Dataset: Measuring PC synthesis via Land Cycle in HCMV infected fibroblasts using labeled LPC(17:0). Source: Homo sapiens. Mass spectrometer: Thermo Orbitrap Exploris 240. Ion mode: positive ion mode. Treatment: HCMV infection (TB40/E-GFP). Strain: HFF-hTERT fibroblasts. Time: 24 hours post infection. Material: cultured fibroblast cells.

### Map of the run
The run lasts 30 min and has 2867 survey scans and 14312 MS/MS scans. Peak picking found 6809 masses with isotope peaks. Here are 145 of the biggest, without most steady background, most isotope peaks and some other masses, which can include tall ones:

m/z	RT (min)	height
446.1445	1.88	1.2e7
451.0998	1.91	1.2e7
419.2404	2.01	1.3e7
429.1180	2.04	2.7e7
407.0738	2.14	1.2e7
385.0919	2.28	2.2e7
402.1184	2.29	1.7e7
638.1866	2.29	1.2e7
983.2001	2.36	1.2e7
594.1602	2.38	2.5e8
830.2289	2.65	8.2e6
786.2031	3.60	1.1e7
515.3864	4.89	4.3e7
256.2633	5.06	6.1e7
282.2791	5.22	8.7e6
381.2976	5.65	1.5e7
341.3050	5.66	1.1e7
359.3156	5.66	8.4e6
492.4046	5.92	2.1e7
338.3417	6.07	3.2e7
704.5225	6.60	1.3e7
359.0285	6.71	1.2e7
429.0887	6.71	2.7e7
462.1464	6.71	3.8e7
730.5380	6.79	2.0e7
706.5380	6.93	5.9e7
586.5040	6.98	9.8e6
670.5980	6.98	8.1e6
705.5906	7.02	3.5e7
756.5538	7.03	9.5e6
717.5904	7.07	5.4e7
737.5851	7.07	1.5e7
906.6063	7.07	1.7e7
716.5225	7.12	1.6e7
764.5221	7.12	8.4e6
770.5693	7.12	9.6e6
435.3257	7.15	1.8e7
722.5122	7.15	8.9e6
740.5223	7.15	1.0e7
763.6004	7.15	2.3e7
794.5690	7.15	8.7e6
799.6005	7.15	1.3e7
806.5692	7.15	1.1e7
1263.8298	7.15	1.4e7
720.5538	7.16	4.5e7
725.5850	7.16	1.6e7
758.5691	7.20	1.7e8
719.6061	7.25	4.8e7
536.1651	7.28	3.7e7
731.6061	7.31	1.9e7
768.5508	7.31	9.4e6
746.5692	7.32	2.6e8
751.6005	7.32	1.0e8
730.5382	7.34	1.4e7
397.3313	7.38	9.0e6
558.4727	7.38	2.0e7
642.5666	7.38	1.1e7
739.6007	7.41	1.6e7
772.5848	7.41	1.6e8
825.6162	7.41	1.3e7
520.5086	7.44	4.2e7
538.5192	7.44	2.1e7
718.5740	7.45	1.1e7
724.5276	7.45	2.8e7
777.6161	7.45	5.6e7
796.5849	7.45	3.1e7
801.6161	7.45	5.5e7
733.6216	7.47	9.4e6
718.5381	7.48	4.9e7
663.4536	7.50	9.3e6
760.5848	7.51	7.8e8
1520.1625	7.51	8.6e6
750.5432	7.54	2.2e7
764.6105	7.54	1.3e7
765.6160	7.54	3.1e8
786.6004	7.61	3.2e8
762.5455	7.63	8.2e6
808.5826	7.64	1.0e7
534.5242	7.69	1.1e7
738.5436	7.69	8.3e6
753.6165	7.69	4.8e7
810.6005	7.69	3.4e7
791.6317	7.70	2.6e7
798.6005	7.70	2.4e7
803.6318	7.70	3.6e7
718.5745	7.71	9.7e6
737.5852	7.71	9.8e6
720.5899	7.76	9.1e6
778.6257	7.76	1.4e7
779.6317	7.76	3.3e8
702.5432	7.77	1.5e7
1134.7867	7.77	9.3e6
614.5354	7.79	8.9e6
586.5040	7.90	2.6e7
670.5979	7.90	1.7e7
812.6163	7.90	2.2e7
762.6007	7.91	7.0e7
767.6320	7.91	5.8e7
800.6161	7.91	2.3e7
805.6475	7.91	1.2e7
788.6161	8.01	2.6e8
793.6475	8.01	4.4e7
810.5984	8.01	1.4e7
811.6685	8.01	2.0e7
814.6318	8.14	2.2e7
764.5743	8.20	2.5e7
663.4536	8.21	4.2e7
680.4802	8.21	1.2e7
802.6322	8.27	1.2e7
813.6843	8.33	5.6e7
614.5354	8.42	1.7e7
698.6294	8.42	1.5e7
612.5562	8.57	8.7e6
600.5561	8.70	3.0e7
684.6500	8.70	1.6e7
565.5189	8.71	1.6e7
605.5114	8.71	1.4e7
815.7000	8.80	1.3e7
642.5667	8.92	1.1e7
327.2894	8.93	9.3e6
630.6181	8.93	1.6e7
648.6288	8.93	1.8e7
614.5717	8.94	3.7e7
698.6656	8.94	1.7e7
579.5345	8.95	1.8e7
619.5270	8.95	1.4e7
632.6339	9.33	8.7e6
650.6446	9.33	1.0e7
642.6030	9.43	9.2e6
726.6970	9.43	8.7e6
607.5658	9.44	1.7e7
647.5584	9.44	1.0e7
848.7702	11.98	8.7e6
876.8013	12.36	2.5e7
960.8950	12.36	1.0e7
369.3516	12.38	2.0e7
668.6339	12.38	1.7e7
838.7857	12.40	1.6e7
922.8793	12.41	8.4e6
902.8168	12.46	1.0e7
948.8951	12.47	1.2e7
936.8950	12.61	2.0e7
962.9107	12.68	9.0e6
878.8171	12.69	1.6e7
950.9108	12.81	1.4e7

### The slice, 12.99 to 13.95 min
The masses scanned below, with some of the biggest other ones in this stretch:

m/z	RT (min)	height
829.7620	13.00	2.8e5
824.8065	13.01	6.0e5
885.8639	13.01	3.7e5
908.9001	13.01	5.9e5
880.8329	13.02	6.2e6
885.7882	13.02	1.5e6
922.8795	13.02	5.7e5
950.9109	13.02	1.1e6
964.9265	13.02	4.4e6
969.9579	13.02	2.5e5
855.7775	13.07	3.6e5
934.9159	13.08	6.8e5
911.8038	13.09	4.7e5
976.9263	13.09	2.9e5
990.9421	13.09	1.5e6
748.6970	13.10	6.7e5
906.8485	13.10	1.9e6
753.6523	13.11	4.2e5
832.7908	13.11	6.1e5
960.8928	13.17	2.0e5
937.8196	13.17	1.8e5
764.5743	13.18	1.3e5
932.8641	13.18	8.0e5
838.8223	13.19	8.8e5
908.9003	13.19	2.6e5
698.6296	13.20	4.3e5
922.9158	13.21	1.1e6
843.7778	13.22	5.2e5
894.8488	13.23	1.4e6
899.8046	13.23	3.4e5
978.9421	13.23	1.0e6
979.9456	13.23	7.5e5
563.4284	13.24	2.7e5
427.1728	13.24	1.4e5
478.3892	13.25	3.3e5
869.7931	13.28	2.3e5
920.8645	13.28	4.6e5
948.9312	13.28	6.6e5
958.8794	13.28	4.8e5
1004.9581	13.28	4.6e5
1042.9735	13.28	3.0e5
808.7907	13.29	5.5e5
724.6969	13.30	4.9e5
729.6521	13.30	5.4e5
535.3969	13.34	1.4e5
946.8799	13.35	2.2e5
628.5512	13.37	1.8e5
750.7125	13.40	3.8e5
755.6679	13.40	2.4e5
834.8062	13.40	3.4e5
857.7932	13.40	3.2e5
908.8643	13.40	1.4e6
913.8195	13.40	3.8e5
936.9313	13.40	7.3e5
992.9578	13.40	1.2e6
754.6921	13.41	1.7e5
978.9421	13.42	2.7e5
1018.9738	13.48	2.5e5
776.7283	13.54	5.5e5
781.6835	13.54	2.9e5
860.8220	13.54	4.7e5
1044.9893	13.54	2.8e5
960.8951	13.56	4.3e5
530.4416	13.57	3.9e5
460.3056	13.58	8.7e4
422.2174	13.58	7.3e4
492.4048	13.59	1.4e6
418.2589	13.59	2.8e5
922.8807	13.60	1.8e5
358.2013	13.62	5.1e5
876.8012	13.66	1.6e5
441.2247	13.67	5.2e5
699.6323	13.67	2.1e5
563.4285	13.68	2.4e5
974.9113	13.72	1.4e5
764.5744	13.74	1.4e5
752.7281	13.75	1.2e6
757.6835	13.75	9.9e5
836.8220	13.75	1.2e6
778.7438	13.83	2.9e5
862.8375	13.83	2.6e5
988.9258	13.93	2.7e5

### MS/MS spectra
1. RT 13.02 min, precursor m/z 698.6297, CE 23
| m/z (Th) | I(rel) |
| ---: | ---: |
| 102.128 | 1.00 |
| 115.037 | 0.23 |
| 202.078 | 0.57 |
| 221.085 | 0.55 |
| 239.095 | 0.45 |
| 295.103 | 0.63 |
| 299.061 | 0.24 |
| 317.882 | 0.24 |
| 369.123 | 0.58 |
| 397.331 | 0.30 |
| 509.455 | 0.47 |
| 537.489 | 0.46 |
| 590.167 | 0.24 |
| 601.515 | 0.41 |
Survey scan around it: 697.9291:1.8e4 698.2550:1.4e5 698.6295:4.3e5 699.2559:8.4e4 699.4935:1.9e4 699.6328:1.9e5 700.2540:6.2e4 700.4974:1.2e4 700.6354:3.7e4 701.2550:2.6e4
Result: The ion is C42H84NO6+. A better scan would help confirm this.

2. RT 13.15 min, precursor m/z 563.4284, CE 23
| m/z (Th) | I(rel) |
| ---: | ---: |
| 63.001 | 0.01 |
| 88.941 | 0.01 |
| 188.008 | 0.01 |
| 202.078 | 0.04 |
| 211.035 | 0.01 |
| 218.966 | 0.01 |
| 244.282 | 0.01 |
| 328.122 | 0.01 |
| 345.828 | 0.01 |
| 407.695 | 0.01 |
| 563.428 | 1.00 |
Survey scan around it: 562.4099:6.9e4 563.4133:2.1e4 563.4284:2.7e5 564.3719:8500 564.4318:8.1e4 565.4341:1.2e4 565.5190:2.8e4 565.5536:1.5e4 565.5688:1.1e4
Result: The ion is C32H60NaO6+. Another ion of the same compound would help confirm this.

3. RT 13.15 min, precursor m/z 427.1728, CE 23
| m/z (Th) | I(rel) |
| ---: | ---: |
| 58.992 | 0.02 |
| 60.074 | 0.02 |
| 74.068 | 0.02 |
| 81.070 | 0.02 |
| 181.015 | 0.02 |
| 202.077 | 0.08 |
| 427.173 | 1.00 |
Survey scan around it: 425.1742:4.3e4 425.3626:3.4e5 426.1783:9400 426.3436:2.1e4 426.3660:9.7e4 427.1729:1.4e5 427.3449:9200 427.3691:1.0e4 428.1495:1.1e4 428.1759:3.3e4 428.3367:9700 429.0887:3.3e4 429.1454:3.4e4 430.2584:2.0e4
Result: Tentative composition C22H28NaO7+. Another ion of the same compound would help confirm this. Confidence 0.66.
Annotated peaks: 427.173 C22H28NaO7+ (precursor); 81.070 C6H9+

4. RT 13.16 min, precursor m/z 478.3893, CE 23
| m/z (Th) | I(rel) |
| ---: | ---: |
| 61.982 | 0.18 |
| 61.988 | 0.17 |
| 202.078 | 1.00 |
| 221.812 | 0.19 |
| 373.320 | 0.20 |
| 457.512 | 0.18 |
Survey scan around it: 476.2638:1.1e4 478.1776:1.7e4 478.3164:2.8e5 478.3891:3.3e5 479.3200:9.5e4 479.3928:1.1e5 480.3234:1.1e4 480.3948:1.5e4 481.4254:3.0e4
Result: Tentative composition C29H52NO4+. A better scan would help confirm this.

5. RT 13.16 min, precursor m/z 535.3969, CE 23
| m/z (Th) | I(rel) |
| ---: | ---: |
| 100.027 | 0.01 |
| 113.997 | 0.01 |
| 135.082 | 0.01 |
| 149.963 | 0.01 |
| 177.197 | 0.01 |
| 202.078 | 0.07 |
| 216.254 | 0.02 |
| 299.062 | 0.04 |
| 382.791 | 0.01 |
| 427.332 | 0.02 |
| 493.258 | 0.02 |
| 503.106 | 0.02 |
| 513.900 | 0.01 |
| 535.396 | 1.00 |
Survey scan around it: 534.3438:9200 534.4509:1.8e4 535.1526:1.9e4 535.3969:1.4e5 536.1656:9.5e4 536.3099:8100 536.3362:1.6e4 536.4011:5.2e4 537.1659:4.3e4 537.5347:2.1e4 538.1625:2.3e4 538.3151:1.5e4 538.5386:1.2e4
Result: Tentative composition C30H56NaO6+. Another ion of the same compound would help confirm this.

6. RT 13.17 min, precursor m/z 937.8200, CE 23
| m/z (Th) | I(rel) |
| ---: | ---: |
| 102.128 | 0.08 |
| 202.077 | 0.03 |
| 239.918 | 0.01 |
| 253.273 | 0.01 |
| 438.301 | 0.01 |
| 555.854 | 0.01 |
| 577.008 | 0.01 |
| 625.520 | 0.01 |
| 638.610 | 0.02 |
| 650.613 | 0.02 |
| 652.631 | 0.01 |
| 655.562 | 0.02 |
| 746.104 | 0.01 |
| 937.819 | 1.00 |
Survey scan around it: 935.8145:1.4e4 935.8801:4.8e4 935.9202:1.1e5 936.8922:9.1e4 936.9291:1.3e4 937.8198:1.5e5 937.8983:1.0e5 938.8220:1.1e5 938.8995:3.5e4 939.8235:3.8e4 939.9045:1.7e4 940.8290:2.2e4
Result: The ion is C59H110NaO6+. Another ion of the same compound would help confirm this.

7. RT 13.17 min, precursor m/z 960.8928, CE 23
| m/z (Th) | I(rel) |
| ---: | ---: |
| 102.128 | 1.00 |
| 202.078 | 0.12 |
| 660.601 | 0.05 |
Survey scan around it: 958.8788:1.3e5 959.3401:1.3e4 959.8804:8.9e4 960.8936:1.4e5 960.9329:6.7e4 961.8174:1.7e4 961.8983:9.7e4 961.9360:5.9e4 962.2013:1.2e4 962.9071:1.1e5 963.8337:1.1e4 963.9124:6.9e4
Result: Tentative composition C61H118NO6+. A better scan would help confirm this. Confidence 0.72.

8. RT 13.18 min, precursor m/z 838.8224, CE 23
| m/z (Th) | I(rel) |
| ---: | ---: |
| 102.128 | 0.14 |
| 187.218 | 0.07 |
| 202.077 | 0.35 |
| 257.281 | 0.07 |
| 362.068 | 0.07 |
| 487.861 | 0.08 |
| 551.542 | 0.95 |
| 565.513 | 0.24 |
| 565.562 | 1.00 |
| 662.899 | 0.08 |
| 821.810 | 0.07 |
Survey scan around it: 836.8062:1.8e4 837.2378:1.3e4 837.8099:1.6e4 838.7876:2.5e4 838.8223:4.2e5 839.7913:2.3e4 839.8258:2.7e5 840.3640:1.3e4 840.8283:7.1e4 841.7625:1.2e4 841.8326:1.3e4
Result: Tentative composition C53H108NO5+.

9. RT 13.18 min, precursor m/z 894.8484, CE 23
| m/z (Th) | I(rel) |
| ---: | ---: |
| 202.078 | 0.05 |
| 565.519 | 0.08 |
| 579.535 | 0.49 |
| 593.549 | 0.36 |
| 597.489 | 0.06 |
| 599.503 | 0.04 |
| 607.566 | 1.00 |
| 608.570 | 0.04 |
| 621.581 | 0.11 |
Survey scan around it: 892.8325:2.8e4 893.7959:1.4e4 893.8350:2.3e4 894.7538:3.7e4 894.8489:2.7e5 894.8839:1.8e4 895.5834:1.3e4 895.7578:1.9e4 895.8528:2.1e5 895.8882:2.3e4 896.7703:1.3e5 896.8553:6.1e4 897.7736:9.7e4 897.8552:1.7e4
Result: Lipid: TG 53:0 (C56H108O6, [M+NH4]+).
Annotated peaks: 621.581 C40H77O4+; 607.566 C39H75O4+; 593.549 C38H73O4+; 579.535 C37H71O4+; 565.519 C36H69O4+

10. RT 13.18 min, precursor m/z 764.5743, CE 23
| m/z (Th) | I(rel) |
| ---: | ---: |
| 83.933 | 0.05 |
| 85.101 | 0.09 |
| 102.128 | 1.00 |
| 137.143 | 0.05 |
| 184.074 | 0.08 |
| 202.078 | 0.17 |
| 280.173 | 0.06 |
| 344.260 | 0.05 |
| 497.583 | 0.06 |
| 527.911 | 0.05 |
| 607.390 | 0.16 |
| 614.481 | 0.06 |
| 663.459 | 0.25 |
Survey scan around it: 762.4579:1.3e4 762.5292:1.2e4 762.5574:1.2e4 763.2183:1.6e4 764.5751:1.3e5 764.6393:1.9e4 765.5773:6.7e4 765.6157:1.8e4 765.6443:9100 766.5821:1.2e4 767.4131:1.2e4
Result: Not annotated.

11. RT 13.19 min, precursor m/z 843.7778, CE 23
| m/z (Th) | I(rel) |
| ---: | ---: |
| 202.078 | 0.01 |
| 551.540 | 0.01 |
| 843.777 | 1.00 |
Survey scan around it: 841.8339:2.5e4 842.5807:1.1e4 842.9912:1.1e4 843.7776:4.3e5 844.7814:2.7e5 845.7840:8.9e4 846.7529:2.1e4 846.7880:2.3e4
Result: Tentative composition C53H104NaO5+. Another ion of the same compound would help confirm this.

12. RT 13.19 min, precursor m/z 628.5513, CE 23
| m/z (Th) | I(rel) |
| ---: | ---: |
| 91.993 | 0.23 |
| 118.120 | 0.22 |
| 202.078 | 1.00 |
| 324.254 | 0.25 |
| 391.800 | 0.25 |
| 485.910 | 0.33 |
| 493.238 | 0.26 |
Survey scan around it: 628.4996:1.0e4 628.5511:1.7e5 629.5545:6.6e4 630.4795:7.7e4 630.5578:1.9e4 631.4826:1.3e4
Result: Tentative composition C37H74NO6+. A better scan would help confirm this. Some main peaks are unassigned, so the spectrum may be mixed.

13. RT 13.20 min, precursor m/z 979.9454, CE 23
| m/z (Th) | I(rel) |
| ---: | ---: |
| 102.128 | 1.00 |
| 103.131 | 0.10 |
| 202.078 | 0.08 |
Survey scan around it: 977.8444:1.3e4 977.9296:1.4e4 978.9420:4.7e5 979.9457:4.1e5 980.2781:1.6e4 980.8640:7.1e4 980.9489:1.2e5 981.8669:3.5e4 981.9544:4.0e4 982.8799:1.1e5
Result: Tentative composition C62H124NO6+. What was isolated is the M+1 isotope of that ion. Confidence 0.83.

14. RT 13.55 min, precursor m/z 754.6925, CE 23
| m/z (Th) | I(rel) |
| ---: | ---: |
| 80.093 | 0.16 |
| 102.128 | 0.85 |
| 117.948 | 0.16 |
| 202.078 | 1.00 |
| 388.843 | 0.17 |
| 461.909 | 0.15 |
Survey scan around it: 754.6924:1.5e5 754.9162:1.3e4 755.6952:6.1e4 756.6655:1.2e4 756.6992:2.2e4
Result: Tentative composition C46H92NO6+. A better scan would help confirm this.

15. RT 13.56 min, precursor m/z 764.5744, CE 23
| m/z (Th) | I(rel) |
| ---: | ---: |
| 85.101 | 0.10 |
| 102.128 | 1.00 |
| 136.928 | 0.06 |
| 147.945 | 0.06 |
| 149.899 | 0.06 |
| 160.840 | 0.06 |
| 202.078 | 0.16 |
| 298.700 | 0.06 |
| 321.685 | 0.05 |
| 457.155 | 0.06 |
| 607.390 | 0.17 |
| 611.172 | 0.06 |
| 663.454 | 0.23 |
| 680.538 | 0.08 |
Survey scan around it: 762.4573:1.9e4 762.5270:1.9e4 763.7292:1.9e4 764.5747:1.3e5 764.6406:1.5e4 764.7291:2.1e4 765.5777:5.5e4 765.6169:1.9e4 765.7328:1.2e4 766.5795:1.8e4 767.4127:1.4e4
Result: Not annotated.

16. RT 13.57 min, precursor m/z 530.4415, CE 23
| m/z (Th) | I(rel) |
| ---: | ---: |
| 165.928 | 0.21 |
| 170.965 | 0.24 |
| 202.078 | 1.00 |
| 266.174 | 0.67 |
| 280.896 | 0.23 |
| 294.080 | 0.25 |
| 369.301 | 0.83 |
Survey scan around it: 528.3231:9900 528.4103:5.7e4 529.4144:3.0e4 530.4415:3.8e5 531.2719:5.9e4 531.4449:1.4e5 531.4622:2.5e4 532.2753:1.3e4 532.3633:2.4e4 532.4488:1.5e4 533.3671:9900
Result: Tentative composition C30H60NO6+.

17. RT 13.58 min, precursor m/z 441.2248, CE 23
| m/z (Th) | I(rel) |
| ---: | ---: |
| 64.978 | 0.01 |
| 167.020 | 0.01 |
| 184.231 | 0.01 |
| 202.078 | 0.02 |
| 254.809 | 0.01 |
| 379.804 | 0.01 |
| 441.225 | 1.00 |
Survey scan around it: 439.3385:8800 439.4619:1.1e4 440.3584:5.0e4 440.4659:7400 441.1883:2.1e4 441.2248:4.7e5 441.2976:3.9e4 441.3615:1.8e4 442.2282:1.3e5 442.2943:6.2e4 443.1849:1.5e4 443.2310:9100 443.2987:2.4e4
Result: Tentative composition C24H34NaO6+. Another ion of the same compound would help confirm this.

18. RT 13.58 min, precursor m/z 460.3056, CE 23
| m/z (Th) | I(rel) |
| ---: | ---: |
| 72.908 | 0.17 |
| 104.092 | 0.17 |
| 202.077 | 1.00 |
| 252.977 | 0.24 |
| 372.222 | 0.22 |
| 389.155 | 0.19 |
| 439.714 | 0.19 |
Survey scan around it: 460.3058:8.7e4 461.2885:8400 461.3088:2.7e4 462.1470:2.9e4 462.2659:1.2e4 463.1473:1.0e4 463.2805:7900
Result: Formula candidates: C27H42NO5+ 0.12.

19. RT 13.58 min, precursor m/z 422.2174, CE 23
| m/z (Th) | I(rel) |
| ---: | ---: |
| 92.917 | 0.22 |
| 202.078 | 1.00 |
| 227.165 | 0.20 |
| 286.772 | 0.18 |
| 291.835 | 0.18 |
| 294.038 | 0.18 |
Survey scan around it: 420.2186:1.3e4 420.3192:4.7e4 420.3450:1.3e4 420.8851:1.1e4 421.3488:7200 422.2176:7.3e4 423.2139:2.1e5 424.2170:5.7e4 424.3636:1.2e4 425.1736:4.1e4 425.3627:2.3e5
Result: Tentative composition C22H32NO7+. Confidence 0.51.
Annotated peaks: 227.165 C13H23O3+ loss of C9H9NO4

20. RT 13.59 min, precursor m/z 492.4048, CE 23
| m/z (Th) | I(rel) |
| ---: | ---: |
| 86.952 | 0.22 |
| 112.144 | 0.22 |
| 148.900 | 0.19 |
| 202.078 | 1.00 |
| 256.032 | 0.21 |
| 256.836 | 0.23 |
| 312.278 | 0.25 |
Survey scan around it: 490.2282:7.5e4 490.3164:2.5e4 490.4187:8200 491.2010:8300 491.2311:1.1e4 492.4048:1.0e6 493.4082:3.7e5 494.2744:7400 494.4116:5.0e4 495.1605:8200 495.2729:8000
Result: Tentative composition C30H54NO4+. A better scan would help confirm this.

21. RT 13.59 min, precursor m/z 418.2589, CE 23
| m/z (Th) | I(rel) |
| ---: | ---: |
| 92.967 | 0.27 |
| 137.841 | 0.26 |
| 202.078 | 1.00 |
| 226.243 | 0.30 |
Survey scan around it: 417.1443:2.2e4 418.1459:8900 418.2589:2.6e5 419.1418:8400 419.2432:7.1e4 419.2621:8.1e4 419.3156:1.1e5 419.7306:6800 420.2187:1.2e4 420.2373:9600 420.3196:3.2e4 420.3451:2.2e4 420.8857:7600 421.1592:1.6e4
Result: Tentative composition C24H36NO5+. Confidence 0.60.

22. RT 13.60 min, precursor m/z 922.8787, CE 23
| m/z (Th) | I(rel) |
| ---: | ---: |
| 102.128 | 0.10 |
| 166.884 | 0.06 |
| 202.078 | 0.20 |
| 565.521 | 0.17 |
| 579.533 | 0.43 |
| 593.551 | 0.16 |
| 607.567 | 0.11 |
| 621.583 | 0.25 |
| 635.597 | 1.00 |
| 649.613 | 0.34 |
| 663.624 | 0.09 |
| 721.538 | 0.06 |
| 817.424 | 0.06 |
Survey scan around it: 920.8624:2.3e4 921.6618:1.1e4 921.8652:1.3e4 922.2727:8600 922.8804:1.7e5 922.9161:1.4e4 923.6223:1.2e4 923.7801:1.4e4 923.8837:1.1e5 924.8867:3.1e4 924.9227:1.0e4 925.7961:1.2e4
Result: The ion is C58H116NO6+. Confidence 1.00. Likely class: Glycerolipids.
Annotated peaks: 649.613 C42H81O4+; 635.597 C41H79O4+; 621.583 C40H77O4+; 607.567 C39H75O4+; 593.551 C38H73O4+; 579.533 C37H71O4+; 565.521 C36H69O4+

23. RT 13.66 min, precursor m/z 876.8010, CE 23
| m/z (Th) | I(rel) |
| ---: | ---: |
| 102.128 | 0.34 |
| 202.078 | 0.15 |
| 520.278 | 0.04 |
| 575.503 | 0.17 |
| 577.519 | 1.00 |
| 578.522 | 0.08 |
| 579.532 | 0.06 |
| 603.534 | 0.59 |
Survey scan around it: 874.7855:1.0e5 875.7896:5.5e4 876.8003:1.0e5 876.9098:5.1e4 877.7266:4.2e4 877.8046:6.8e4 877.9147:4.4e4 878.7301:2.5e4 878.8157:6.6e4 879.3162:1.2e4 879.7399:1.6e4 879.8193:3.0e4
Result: The ion is C55H106NO6+. Confidence 1.00.
Annotated peaks: 603.534 C39H71O4+; 577.519 C37H69O4+; 575.503 C37H67O4+

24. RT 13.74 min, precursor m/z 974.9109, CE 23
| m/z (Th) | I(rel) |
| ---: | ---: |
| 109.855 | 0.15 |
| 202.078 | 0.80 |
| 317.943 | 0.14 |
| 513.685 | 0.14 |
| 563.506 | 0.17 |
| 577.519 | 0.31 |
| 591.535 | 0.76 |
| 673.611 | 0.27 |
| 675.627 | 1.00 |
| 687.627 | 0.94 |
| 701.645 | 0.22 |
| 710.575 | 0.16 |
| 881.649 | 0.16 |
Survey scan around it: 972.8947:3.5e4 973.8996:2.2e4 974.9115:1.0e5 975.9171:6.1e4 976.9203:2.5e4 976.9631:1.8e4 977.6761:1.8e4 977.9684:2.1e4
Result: [M+NH4]+ of TG 59:2, C62H116O6 (rule-based lipid annotation).
Annotated peaks: 701.645 C46H85O4+; 687.627 C45H83O4+; 675.627 C44H83O4+; 673.611 C44H81O4+; 591.535 C38H71O4+; 577.519 C37H69O4+

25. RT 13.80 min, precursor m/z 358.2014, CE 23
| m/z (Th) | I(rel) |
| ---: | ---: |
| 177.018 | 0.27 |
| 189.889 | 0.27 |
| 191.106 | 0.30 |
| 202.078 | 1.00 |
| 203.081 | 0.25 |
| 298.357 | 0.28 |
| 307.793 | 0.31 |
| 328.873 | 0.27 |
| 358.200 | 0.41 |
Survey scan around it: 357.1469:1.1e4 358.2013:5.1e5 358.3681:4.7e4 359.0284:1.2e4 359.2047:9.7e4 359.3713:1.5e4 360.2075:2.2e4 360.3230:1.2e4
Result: Tentative composition C21H28NO4+. A better scan would help confirm this.

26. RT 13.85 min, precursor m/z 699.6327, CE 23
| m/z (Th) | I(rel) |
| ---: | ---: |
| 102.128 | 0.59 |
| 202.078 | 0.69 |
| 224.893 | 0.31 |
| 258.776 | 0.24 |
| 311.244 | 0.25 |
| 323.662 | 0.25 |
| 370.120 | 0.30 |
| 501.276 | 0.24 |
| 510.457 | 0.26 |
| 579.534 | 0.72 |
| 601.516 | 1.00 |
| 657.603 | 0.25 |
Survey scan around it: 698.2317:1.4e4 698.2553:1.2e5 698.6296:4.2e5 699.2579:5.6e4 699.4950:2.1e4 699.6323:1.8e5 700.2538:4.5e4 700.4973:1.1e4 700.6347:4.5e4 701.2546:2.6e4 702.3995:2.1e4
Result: The ion is C42H84NO6+. What was isolated is the M+1 isotope of that ion.

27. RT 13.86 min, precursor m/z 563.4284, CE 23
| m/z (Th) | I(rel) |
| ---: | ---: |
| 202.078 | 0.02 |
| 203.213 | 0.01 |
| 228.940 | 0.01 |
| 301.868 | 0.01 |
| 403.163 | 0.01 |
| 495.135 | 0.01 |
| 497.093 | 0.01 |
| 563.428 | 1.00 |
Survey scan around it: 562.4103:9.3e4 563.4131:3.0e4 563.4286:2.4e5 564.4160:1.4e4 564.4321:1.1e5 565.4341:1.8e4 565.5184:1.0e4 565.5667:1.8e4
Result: The ion is C32H60NaO6+. Another ion of the same compound would help confirm this.

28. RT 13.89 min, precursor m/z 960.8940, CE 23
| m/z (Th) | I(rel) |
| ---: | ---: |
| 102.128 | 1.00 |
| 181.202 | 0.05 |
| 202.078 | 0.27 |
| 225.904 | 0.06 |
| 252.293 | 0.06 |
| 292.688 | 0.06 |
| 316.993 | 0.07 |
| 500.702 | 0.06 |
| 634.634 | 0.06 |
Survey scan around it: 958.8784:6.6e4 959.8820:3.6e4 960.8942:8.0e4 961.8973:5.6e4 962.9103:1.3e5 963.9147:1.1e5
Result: The ion is C61H118NO6+. A better scan would help confirm this. Confidence 0.94.

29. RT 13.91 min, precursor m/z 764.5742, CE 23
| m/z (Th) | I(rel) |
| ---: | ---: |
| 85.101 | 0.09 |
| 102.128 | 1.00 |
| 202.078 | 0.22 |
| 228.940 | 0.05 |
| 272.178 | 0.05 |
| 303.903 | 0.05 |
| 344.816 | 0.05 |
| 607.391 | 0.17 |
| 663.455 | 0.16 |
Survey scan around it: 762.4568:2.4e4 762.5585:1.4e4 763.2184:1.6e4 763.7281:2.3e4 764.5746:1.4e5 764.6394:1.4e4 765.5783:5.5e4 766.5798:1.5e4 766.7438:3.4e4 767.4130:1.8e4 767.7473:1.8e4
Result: No annotation.

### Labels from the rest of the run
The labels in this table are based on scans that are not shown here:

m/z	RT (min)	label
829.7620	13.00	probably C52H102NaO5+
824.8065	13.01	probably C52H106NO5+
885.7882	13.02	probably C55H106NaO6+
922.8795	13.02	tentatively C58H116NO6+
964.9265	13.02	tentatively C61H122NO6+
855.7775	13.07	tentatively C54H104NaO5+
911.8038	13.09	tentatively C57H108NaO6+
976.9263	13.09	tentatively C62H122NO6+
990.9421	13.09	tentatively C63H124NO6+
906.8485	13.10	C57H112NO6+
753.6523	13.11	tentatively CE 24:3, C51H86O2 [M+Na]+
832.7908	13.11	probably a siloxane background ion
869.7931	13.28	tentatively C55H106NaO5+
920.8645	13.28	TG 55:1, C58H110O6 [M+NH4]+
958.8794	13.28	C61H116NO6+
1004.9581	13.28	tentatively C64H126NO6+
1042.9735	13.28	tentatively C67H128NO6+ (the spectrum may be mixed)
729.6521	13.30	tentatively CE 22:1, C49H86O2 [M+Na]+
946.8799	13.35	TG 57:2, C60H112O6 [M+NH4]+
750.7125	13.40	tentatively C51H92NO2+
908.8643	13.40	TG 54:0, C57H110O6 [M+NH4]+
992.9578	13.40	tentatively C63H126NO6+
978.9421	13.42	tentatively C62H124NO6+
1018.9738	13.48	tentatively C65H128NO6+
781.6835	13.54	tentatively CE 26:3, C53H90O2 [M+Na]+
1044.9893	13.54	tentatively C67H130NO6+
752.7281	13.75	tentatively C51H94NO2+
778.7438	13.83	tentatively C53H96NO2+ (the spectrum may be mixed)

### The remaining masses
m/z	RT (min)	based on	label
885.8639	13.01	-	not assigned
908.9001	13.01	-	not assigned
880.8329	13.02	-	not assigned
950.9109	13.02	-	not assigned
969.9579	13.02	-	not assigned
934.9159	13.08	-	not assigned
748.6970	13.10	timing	probably [M+NH4]+ of the molecule that gives 753.6523 (tentatively CE 24:3)
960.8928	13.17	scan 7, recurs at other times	tentatively C61H118NO6+ (perhaps background, or a peak's tail)
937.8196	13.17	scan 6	probably C59H110NaO6+
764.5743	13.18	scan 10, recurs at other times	not assigned (perhaps background, or a peak's tail)
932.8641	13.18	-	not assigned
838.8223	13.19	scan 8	tentatively C53H108NO5+
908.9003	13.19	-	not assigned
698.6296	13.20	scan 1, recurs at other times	probably C42H84NO6+ (perhaps background, or a peak's tail)
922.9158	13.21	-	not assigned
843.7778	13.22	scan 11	tentatively C53H104NaO5+
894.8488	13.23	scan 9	TG 53:0, C56H108O6 [M+NH4]+
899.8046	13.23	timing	probably [M+Na]+ of the molecule that gives 894.8488 (TG 53:0)
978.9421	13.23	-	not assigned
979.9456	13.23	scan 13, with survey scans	probably an isotope peak of 978.9421
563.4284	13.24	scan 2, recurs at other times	probably C32H60NaO6+ (perhaps background, or a peak's tail)
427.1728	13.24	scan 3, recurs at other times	tentatively C22H28NaO7+ (perhaps background, or a peak's tail)
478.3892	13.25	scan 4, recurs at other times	tentatively C29H52NO4+ (perhaps background, or a peak's tail)
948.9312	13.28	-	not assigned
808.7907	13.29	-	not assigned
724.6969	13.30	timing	probably [M+NH4]+ of the molecule that gives 729.6521 (tentatively CE 22:1)
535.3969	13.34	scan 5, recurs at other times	tentatively C30H56NaO6+ (perhaps background, or a peak's tail)
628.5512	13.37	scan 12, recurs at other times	tentatively C37H74NO6+ (the spectrum may be mixed) (perhaps background, or a peak's tail)
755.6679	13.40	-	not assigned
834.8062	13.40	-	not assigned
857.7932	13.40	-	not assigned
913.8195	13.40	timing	probably [M+Na]+ of the molecule that gives 908.8643 (TG 54:0)
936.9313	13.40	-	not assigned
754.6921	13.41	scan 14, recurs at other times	tentatively C46H92NO6+ (perhaps background, or a peak's tail)
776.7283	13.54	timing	probably [M+NH4]+ of the molecule that gives 781.6835 (tentatively CE 26:3)
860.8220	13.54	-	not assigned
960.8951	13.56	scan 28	probably C61H118NO6+
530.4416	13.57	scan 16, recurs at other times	tentatively C30H60NO6+ (perhaps background, or a peak's tail)
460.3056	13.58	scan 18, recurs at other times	not assigned (perhaps background, or a peak's tail)
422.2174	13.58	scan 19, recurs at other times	tentatively C22H32NO7+ (perhaps background, or a peak's tail)
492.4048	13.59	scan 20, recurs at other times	tentatively C30H54NO4+ (perhaps background, or a peak's tail)
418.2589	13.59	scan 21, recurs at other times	tentatively C24H36NO5+ (perhaps background, or a peak's tail)
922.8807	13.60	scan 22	C58H116NO6+
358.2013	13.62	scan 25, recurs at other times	tentatively C21H28NO4+ (perhaps background, or a peak's tail)
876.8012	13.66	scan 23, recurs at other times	C55H106NO6+ (perhaps background, or a peak's tail)
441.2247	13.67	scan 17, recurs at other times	tentatively C24H34NaO6+ (perhaps background, or a peak's tail)
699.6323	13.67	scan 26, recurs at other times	perhaps an isotope peak of C42H84NO6+ (perhaps background, or a peak's tail)
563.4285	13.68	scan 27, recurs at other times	probably C32H60NaO6+ (perhaps background, or a peak's tail)
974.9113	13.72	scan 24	TG 59:2, C62H116O6 [M+NH4]+
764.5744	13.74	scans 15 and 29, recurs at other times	not assigned (perhaps background, or a peak's tail)
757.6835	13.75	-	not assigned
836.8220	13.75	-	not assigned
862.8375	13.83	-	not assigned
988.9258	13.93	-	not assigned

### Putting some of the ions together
- At 13.11 min, 2 masses probably come from one molecule, tentatively CE 24:3 (C51H86O2): 753.6523 [M+Na]+ and 748.6970 [M+NH4]+.
- At 13.23 min, 2 masses probably come from one molecule, TG 53:0 (C56H108O6): 894.8488 [M+NH4]+ and 899.8046 [M+Na]+.
- At 13.30 min, 2 masses probably come from one molecule, tentatively CE 22:1 (C49H86O2): 729.6521 [M+Na]+ and 724.6969 [M+NH4]+.
- At 13.40 min, 2 masses probably come from one molecule, TG 54:0 (C57H110O6): 908.8643 [M+NH4]+ and 913.8195 [M+Na]+.
- At 13.54 min, 2 masses probably come from one molecule, tentatively CE 26:3 (C53H90O2): 781.6835 [M+Na]+ and 776.7283 [M+NH4]+.